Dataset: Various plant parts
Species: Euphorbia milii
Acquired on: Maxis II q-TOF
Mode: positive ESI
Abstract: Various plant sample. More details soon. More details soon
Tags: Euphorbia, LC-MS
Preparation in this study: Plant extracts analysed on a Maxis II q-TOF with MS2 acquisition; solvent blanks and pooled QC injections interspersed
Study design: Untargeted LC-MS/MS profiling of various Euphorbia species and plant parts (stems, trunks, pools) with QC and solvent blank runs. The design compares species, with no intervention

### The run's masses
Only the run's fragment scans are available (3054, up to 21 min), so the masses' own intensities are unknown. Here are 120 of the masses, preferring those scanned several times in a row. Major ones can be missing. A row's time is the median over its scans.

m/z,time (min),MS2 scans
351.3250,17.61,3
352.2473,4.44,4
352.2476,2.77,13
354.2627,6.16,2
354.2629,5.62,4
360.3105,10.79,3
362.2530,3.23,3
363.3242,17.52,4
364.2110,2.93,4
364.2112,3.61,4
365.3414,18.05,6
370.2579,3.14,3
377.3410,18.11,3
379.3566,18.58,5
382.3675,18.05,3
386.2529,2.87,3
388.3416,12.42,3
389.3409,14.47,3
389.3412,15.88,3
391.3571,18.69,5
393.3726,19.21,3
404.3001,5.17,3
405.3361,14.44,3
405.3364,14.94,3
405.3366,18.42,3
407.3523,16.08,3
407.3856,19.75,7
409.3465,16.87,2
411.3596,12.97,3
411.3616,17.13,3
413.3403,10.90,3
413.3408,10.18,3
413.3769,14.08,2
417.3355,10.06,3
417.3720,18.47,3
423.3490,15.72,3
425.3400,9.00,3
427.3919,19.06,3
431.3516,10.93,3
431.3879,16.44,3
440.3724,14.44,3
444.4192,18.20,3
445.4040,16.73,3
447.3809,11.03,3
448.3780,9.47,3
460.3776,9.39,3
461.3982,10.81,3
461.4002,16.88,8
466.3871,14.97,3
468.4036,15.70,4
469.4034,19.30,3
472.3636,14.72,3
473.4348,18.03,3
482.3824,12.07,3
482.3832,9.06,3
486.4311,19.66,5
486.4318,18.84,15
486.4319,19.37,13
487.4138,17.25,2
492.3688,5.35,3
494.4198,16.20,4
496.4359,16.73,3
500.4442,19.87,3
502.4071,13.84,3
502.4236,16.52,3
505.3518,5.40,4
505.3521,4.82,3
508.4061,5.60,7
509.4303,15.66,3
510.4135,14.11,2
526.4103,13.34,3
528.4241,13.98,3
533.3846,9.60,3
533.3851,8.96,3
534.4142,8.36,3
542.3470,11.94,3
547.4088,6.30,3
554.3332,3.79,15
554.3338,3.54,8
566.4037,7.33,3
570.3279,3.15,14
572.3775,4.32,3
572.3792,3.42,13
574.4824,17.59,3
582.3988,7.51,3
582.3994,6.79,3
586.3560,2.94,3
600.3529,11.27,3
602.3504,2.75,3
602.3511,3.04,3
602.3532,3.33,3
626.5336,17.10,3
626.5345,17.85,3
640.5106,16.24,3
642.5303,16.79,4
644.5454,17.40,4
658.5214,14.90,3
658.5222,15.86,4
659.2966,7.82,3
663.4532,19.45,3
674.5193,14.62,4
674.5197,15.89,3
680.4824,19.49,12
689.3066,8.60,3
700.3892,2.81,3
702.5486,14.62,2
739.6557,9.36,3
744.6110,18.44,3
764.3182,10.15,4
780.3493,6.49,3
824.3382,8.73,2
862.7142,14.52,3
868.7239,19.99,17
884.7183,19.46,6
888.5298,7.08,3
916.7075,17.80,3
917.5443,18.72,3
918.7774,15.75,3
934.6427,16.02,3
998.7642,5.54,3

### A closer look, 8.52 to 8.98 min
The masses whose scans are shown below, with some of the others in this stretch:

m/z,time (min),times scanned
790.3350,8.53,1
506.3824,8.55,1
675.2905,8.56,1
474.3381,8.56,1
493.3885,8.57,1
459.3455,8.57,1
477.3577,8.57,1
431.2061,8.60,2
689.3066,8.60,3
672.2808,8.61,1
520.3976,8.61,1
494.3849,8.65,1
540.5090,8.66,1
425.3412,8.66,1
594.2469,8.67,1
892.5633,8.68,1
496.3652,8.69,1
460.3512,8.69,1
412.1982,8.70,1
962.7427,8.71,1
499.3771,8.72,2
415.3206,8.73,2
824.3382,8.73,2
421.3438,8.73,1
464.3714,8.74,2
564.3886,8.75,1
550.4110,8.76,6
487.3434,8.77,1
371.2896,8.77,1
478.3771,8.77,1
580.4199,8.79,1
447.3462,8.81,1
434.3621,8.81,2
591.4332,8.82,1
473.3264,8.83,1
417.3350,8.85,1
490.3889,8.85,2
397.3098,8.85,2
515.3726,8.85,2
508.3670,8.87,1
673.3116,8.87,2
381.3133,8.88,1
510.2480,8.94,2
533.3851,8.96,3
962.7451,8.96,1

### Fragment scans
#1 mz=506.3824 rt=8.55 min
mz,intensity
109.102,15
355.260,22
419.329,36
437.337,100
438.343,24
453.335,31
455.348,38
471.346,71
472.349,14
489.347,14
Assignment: Ion C30H52NO5+, likely [M+NH4]+ of C30H48O5; structure open.

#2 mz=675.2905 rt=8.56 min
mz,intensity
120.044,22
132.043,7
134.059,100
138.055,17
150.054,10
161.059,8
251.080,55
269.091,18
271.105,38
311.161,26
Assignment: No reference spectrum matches. Formula: undetermined.

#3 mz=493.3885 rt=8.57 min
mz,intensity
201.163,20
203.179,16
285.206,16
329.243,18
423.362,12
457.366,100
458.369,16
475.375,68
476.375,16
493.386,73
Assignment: Best ion formula, uncertain: C30H53O5+. Confidence 0.64.
Fragment ions: 201.163 C15H21+; 203.179 C15H23+; 285.206 C16H29O4+; 457.366 C30H49O3+ (loss of 2 H2O); 475.375 C30H51O4+ (loss of H2O); 493.386 C30H53O5+ precursor

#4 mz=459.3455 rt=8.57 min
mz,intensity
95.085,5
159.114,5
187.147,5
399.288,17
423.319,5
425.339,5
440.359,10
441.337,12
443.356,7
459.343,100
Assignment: Best ion formula, uncertain: C29H47O4+. Confidence 0.86.
Fragment ions: 95.085 C7H11+; 187.147 C14H19+; 399.288 C26H39O3+ (loss of C3H8O); 441.337 C29H45O3+ (loss of H2O); 459.343 C29H47O4+ precursor

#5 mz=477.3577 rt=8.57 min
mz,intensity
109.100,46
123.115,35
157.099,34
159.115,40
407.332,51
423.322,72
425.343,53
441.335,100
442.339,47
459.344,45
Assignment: Best ion formula, uncertain: C29H49O5+. Confidence 0.81.
Fragment ions: 109.100 C8H13+; 123.115 C9H15+; 159.115 C12H15+; 423.322 C29H43O2+ (loss of 3 H2O); 441.335 C29H45O3+ (loss of 2 H2O); 459.344 C29H47O4+ (loss of H2O)

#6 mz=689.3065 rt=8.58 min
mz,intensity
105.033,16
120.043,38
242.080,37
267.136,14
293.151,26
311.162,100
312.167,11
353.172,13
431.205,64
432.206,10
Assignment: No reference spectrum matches. Formula: undetermined.

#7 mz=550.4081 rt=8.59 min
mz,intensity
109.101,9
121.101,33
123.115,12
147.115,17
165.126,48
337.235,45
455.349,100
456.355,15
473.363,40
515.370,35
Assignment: Ion C32H56NO6+, likely [M+NH4]+ of C32H52O6; structure open. Confidence 0.92.
Fragment ions: 109.101 C8H13+; 123.115 C9H15+; 147.115 C11H15+; 165.126 C11H17O+; 337.235 C20H33O4+; 455.349 C30H47O3+; 473.363 C30H49O4+ (loss of C2H7NO2); 515.370 C32H51O5+ (loss of H2O + NH3)

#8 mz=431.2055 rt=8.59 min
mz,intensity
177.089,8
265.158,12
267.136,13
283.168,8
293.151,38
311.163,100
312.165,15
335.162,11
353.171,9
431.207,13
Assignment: Composition C24H31O7+; not identified further. Confidence 0.98.
Fragment ions: 265.158 C19H21O+; 267.136 C18H19O2+; 283.168 C19H23O2+; 293.151 C20H21O2+; 311.163 C20H23O3+; 335.162 C22H23O3+; 353.171 C22H25O4+ (loss of C2H6O3); 431.207 C24H31O7+ precursor

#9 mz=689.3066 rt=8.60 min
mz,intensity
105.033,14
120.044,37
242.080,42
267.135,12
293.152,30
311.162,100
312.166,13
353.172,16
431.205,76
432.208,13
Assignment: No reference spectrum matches. Formula: undetermined.

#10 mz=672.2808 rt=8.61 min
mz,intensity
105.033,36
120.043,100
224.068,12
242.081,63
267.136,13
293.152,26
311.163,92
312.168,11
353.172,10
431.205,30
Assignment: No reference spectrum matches. Tentative formulas, best first: C38H42NO10+ 0.14.

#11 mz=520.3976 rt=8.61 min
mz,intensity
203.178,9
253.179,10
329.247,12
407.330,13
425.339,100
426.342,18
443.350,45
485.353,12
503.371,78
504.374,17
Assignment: Best ion formula, uncertain: C31H54NO5+. Confidence 0.80.
Fragment ions: 203.178 C15H23+; 253.179 C15H25O3+; 329.247 C22H33O2+; 407.330 C29H43O+; 425.339 C29H45O2+; 443.350 C29H47O3+ (loss of C2H7NO2); 503.371 C31H51O5+ (loss of NH3)

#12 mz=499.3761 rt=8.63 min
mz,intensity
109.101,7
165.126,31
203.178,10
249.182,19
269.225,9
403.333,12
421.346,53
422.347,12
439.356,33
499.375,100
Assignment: Composition C32H51O4+; not identified further. Confidence 0.98.
Fragment ions: 109.101 C8H13+; 165.126 C11H17O+; 203.178 C15H23+; 249.182 C16H25O2+; 269.225 C20H29+; 403.333 C30H43+; 421.346 C30H45O+ (loss of C2H6O3); 439.356 C30H47O2+ (loss of C2H4O2); 499.375 C32H51O4+ precursor

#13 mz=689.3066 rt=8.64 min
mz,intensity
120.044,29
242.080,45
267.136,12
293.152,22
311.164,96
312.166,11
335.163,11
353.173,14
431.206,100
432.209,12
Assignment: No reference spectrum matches. Formula: undetermined.

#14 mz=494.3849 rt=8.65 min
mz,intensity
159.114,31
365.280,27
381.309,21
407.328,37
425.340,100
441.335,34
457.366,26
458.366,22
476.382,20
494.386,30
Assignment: Best ion formula, uncertain: C29H52NO5+. Confidence 0.57.
Fragment ions: 365.280 C26H37O+; 441.335 C29H45O3+ (loss of 2 H2O + NH3); 458.366 C29H48NO3+ (loss of 2 H2O); 494.386 C29H52NO5+ precursor

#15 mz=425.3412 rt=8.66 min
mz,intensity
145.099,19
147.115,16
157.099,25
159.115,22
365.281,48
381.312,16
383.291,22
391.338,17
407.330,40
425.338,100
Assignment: Best ion formula, uncertain: C29H45O2+. Confidence 0.84.
Fragment ions: 147.115 C11H15+; 157.099 C12H13+; 365.281 C26H37O+ (loss of C3H8O); 381.312 C27H41O+ (loss of C2H4O); 383.291 C26H39O2+ (loss of C3H6); 407.330 C29H43O+ (loss of H2O); 425.338 C29H45O2+ precursor

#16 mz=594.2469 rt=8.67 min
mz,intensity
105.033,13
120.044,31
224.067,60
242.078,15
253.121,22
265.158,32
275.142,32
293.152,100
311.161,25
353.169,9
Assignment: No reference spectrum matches. Tentative formulas, best first: C36H36NO7+ 0.13.

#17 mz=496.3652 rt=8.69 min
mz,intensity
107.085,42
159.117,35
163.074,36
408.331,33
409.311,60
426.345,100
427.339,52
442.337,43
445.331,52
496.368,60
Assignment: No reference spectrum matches. Formula: undetermined. Neutral losses: 3 H2O to 442.337.

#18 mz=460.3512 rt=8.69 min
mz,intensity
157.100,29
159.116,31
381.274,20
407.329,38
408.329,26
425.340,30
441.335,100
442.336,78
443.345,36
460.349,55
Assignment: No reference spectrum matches. Formula: undetermined. Neutral losses: H2O to 442.336.

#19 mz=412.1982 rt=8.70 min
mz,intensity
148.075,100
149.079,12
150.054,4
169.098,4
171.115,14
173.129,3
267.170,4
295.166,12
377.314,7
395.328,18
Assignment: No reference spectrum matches. Formula: undetermined.

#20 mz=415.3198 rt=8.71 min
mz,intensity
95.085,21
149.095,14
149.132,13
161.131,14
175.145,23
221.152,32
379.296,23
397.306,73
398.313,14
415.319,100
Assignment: Ion C27H43O3+, likely [M+H]+ of C27H42O3; structure open. Confidence 0.80.
Fragment ions: 95.085 C7H11+; 149.095 C10H13O+; 221.152 C14H21O2+; 379.296 C27H39O+ (loss of 2 H2O); 397.306 C27H41O2+ (loss of H2O); 415.319 C27H43O3+ precursor

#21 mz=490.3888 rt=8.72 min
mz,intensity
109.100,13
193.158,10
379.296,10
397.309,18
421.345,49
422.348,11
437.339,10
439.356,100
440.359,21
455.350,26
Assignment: Ion C30H52NO4+, likely [M+NH4]+ of C30H48O4; structure open.

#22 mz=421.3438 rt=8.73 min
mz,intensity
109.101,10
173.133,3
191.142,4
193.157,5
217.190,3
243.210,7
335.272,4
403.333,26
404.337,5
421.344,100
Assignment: Composition C30H45O+; not identified further. Confidence 1.00.
Fragment ions: 109.101 C8H13+; 173.133 C13H17+; 191.142 C13H19O+; 193.157 C13H21O+; 243.210 C18H27+; 335.272 C25H35+ (loss of C5H10O); 403.333 C30H43+ (loss of H2O); 421.344 C30H45O+ precursor

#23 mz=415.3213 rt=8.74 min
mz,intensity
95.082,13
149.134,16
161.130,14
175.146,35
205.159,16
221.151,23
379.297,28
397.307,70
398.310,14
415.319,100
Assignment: Ion C27H43O3+, likely [M+H]+ of C27H42O3; structure open. Confidence 0.81.
Fragment ions: 205.159 C14H21O+; 221.151 C14H21O2+; 379.297 C27H39O+ (loss of 2 H2O); 397.307 C27H41O2+ (loss of H2O); 415.319 C27H43O3+ precursor

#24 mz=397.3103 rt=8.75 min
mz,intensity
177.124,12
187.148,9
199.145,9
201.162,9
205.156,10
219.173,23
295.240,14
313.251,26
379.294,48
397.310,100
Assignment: Composition C27H41O2+; not identified further. Confidence 1.00.
Fragment ions: 187.148 C14H19+; 201.162 C15H21+; 219.173 C15H23O+; 295.240 C22H31+; 313.251 C22H33O+ (loss of C5H8O); 397.310 C27H41O2+ precursor

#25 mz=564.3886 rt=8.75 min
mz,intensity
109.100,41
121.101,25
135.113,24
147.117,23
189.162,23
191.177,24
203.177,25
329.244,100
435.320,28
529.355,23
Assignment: Best ion formula, uncertain: C32H54NO7+. A better scan would help confirm this. Confidence 0.66.
Fragment ions: 109.100 C8H13+; 147.117 C11H15+; 189.162 C14H21+; 191.177 C14H23+; 203.177 C15H23+; 329.244 C22H33O2+; 529.355 C32H49O6+ (loss of H2O + NH3)

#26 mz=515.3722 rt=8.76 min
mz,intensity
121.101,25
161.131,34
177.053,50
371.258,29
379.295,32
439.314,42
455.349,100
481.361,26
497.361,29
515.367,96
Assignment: Best ion formula, uncertain: C32H51O5+. Confidence 0.81.
Fragment ions: 177.053 C10H9O3+; 371.258 C24H35O3+; 379.295 C27H39O+; 455.349 C30H47O3+ (loss of C2H4O2); 497.361 C32H49O4+ (loss of H2O); 515.367 C32H51O5+ precursor

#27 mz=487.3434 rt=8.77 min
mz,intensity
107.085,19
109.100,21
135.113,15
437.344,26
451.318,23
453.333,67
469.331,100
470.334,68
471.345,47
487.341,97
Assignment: Composition C30H47O5+; not identified further. Confidence 0.91.
Fragment ions: 107.085 C8H11+; 109.100 C8H13+; 451.318 C30H43O3+ (loss of 2 H2O); 469.331 C30H45O4+ (loss of H2O); 487.341 C30H47O5+ precursor

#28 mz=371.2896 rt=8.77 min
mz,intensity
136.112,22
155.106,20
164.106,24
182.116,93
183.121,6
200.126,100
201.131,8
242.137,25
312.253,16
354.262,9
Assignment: Composition C20H39N2O4+; not identified further. Confidence 1.00.
Fragment ions: 136.112 C9H14N+; 155.106 C9H15O2+; 164.106 C10H14NO+; 182.116 C10H16NO2+; 200.126 C10H18NO3+; 242.137 C12H20NO4+; 312.253 C18H34NO3+ (loss of C2H5NO); 354.262 C20H36NO4+ (loss of NH3)

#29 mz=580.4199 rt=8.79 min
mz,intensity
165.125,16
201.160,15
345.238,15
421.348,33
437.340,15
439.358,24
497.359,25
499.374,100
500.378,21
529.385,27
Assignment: Best ion formula, uncertain: C33H58NO7+. Confidence 0.59.
Fragment ions: 165.125 C11H17O+; 437.340 C30H45O2+; 439.358 C30H47O2+; 497.359 C32H49O4+; 499.374 C32H51O4+

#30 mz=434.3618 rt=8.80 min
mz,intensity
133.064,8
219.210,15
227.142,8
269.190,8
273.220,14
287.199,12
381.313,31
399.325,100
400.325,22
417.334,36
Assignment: Ion C27H48NO3+, likely [M+NH4]+ of C27H44O3; structure open. Confidence 0.86.
Fragment ions: 133.064 C9H9O+; 219.210 C16H27+; 227.142 C16H19O+; 273.220 C19H29O+; 381.313 C27H41O+ (loss of 2 H2O + NH3); 399.325 C27H43O2+ (loss of H2O + NH3); 417.334 C27H45O3+ (loss of NH3)

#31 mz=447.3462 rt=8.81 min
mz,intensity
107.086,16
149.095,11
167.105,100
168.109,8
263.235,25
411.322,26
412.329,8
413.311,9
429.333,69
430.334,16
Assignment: Best ion formula, uncertain: C28H47O4+. Confidence 0.90.
Fragment ions: 107.086 C8H11+; 149.095 C10H13O+; 167.105 C10H15O2+; 263.235 C18H31O+; 411.322 C28H43O2+ (loss of 2 H2O); 429.333 C28H45O3+ (loss of H2O)

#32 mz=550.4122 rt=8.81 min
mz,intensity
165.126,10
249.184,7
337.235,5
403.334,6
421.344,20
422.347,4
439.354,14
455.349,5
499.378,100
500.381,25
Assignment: Ion C32H56NO6+, likely [M+NH4]+ of C32H52O6; structure open.

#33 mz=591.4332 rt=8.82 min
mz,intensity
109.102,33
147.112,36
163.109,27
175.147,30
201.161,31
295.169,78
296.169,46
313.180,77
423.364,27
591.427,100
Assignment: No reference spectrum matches. Formula: undetermined. By mass alone: 109.102 C8H13+.

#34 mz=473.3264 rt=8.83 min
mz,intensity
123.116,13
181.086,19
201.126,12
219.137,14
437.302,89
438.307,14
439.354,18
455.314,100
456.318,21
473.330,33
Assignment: Best ion formula, uncertain: C29H45O5+. Confidence 0.81.
Fragment ions: 123.116 C9H15+; 181.086 C10H13O3+; 201.126 C14H17O+; 219.137 C14H19O2+; 437.302 C29H41O3+ (loss of 2 H2O); 455.314 C29H43O4+ (loss of H2O); 473.330 C29H45O5+ precursor

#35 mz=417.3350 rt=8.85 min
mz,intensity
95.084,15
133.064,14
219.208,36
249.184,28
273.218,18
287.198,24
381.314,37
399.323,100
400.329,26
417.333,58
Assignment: Comes out with scan 30, and together they fit one molecule, C27H44O3, as [M+NH4]+ there and [M+H]+ here. The ion is then C27H45O3+.
Candidates for C27H44O3 [M+H]+, with the chance of each: 5alpha,8alpha-epidioxycholest-6-en-3beta-ol, CC(C)CCCC(C)C1CCC2C1(C)CCC1C23C=CC2(CC(O)CCC12C)OO3, p=6%; C=C1CCC(O)(OO)CC1=CC=C1CCCC2(C)C1CCC2C(C)CCCC(C)C, p=5%; DHCEO, CC(C)CCCC(C)C1CCC2C3=CC(=O)C4(O)CC(O)CCC4(C)C3CCC21C, p=4%; Calcitriol, C=C1C(=CC=C2CCCC3(C)C2CCC3C(C)CCCC(C)(C)O)CC(O)CC1O, p=4%; CC(C)CCCC(C)C1CCC2C(=CC3OOCC4=C3CC(O)CC4)CCCC21C, p=4%; something else, p=77%
Fragment ions: 95.084 C7H11+; 133.064 C9H9O+; 219.208 C16H27+; 249.184 C16H25O2+; 273.218 C19H29O+; 287.198 C19H27O2+; 381.314 C27H41O+ (loss of 2 H2O); 399.323 C27H43O2+ (loss of H2O); 417.333 C27H45O3+ precursor

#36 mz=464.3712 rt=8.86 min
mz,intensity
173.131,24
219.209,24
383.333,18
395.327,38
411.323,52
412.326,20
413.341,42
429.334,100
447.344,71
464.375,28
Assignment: Best ion formula, uncertain: C28H50NO4+. Confidence 0.67.
Fragment ions: 173.131 C13H17+; 219.209 C16H27+; 383.333 C27H43O+; 411.323 C28H43O2+ (loss of 2 H2O + NH3); 429.334 C28H45O3+ (loss of H2O + NH3); 447.344 C28H47O4+ (loss of NH3); 464.375 C28H50NO4+ precursor

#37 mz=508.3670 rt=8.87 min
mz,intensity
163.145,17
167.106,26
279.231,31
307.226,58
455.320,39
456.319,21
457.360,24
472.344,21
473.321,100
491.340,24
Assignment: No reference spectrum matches. Formula: undetermined. Neutral losses: NH3 to 491.340, 2 H2O to 472.344.

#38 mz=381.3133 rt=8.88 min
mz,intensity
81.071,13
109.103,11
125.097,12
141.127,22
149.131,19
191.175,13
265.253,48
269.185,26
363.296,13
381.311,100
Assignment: Best ion formula, uncertain: C27H41O+. A better scan would help confirm this.

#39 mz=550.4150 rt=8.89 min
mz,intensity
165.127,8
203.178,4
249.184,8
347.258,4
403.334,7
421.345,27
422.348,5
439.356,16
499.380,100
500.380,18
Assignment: Ion C32H56NO6+, likely [M+NH4]+ of C32H52O6; structure open.

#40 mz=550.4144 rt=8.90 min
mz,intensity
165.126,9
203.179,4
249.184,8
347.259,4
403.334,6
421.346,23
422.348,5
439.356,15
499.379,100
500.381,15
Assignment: Ion C32H56NO6+, likely [M+NH4]+ of C32H52O6; structure open.

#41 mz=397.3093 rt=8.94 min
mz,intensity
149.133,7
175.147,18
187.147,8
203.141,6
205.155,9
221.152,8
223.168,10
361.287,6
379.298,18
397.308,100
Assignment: Composition C27H41O2+; not identified further. Confidence 1.00.
Fragment ions: 175.147 C13H19+; 187.147 C14H19+; 203.141 C14H19O+; 221.152 C14H21O2+; 223.168 C14H23O2+; 361.287 C27H37+ (loss of 2 H2O); 379.298 C27H39O+ (loss of H2O); 397.308 C27H41O2+ precursor

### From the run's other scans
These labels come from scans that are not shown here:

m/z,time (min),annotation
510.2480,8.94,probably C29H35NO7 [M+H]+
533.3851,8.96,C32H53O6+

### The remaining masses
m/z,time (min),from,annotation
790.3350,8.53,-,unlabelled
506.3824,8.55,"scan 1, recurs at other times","probably C30H48O5 [M+NH4]+ (perhaps background, or a peak's tail)"
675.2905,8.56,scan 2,unlabelled
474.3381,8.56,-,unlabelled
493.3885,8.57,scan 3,tentatively C30H53O5+
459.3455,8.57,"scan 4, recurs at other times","tentatively C29H47O4+ (perhaps background, or a peak's tail)"
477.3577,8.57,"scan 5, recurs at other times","tentatively C29H49O5+ (perhaps background, or a peak's tail)"
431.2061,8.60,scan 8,C24H31O7+
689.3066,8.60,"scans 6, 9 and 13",unlabelled
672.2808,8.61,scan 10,unlabelled
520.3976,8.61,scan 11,tentatively C31H54NO5+
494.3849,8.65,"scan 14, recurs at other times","tentatively C29H52NO5+ (perhaps background, or a peak's tail)"
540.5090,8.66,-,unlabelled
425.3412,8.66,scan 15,tentatively C29H45O2+
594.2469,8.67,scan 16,unlabelled
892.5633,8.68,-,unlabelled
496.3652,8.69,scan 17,unlabelled
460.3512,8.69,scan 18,unlabelled
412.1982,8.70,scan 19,unlabelled
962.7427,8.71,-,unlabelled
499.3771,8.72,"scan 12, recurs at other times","C32H51O4+ (perhaps background, or a peak's tail)"
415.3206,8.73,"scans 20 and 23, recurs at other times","probably C27H42O3 [M+H]+ (perhaps background, or a peak's tail)"
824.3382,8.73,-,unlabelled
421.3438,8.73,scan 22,C30H45O+
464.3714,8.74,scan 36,tentatively C28H50NO4+
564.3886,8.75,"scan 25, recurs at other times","tentatively C32H54NO7+ (perhaps background, or a peak's tail)"
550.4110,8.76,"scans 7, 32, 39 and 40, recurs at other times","probably C32H52O6 [M+NH4]+ (perhaps background, or a peak's tail)"
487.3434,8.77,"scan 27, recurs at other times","C30H47O5+ (perhaps background, or a peak's tail)"
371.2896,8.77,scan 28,C20H39N2O4+
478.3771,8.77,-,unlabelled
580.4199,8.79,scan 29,tentatively C33H58NO7+
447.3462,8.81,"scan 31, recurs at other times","tentatively C28H47O4+ (perhaps background, or a peak's tail)"
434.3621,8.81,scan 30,probably C27H44O3 [M+NH4]+
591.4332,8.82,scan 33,unlabelled
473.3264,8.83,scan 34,tentatively C29H45O5+
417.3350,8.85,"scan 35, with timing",probably [M+H]+ of the molecule that gives 434.3621 (C27H44O3)
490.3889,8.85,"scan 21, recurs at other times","probably C30H48O4 [M+NH4]+ (perhaps background, or a peak's tail)"
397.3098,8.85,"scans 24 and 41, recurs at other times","C27H41O2+ (perhaps background, or a peak's tail)"
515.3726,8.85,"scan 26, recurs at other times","tentatively C32H51O5+ (perhaps background, or a peak's tail)"
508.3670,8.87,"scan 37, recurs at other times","unlabelled (perhaps background, or a peak's tail)"
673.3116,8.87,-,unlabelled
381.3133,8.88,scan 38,tentatively C27H41O+
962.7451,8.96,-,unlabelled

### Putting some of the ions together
- At 8.81 min, 2 masses probably come from one molecule, C27H44O3: 434.3621 [M+NH4]+ and 417.3350 [M+H]+.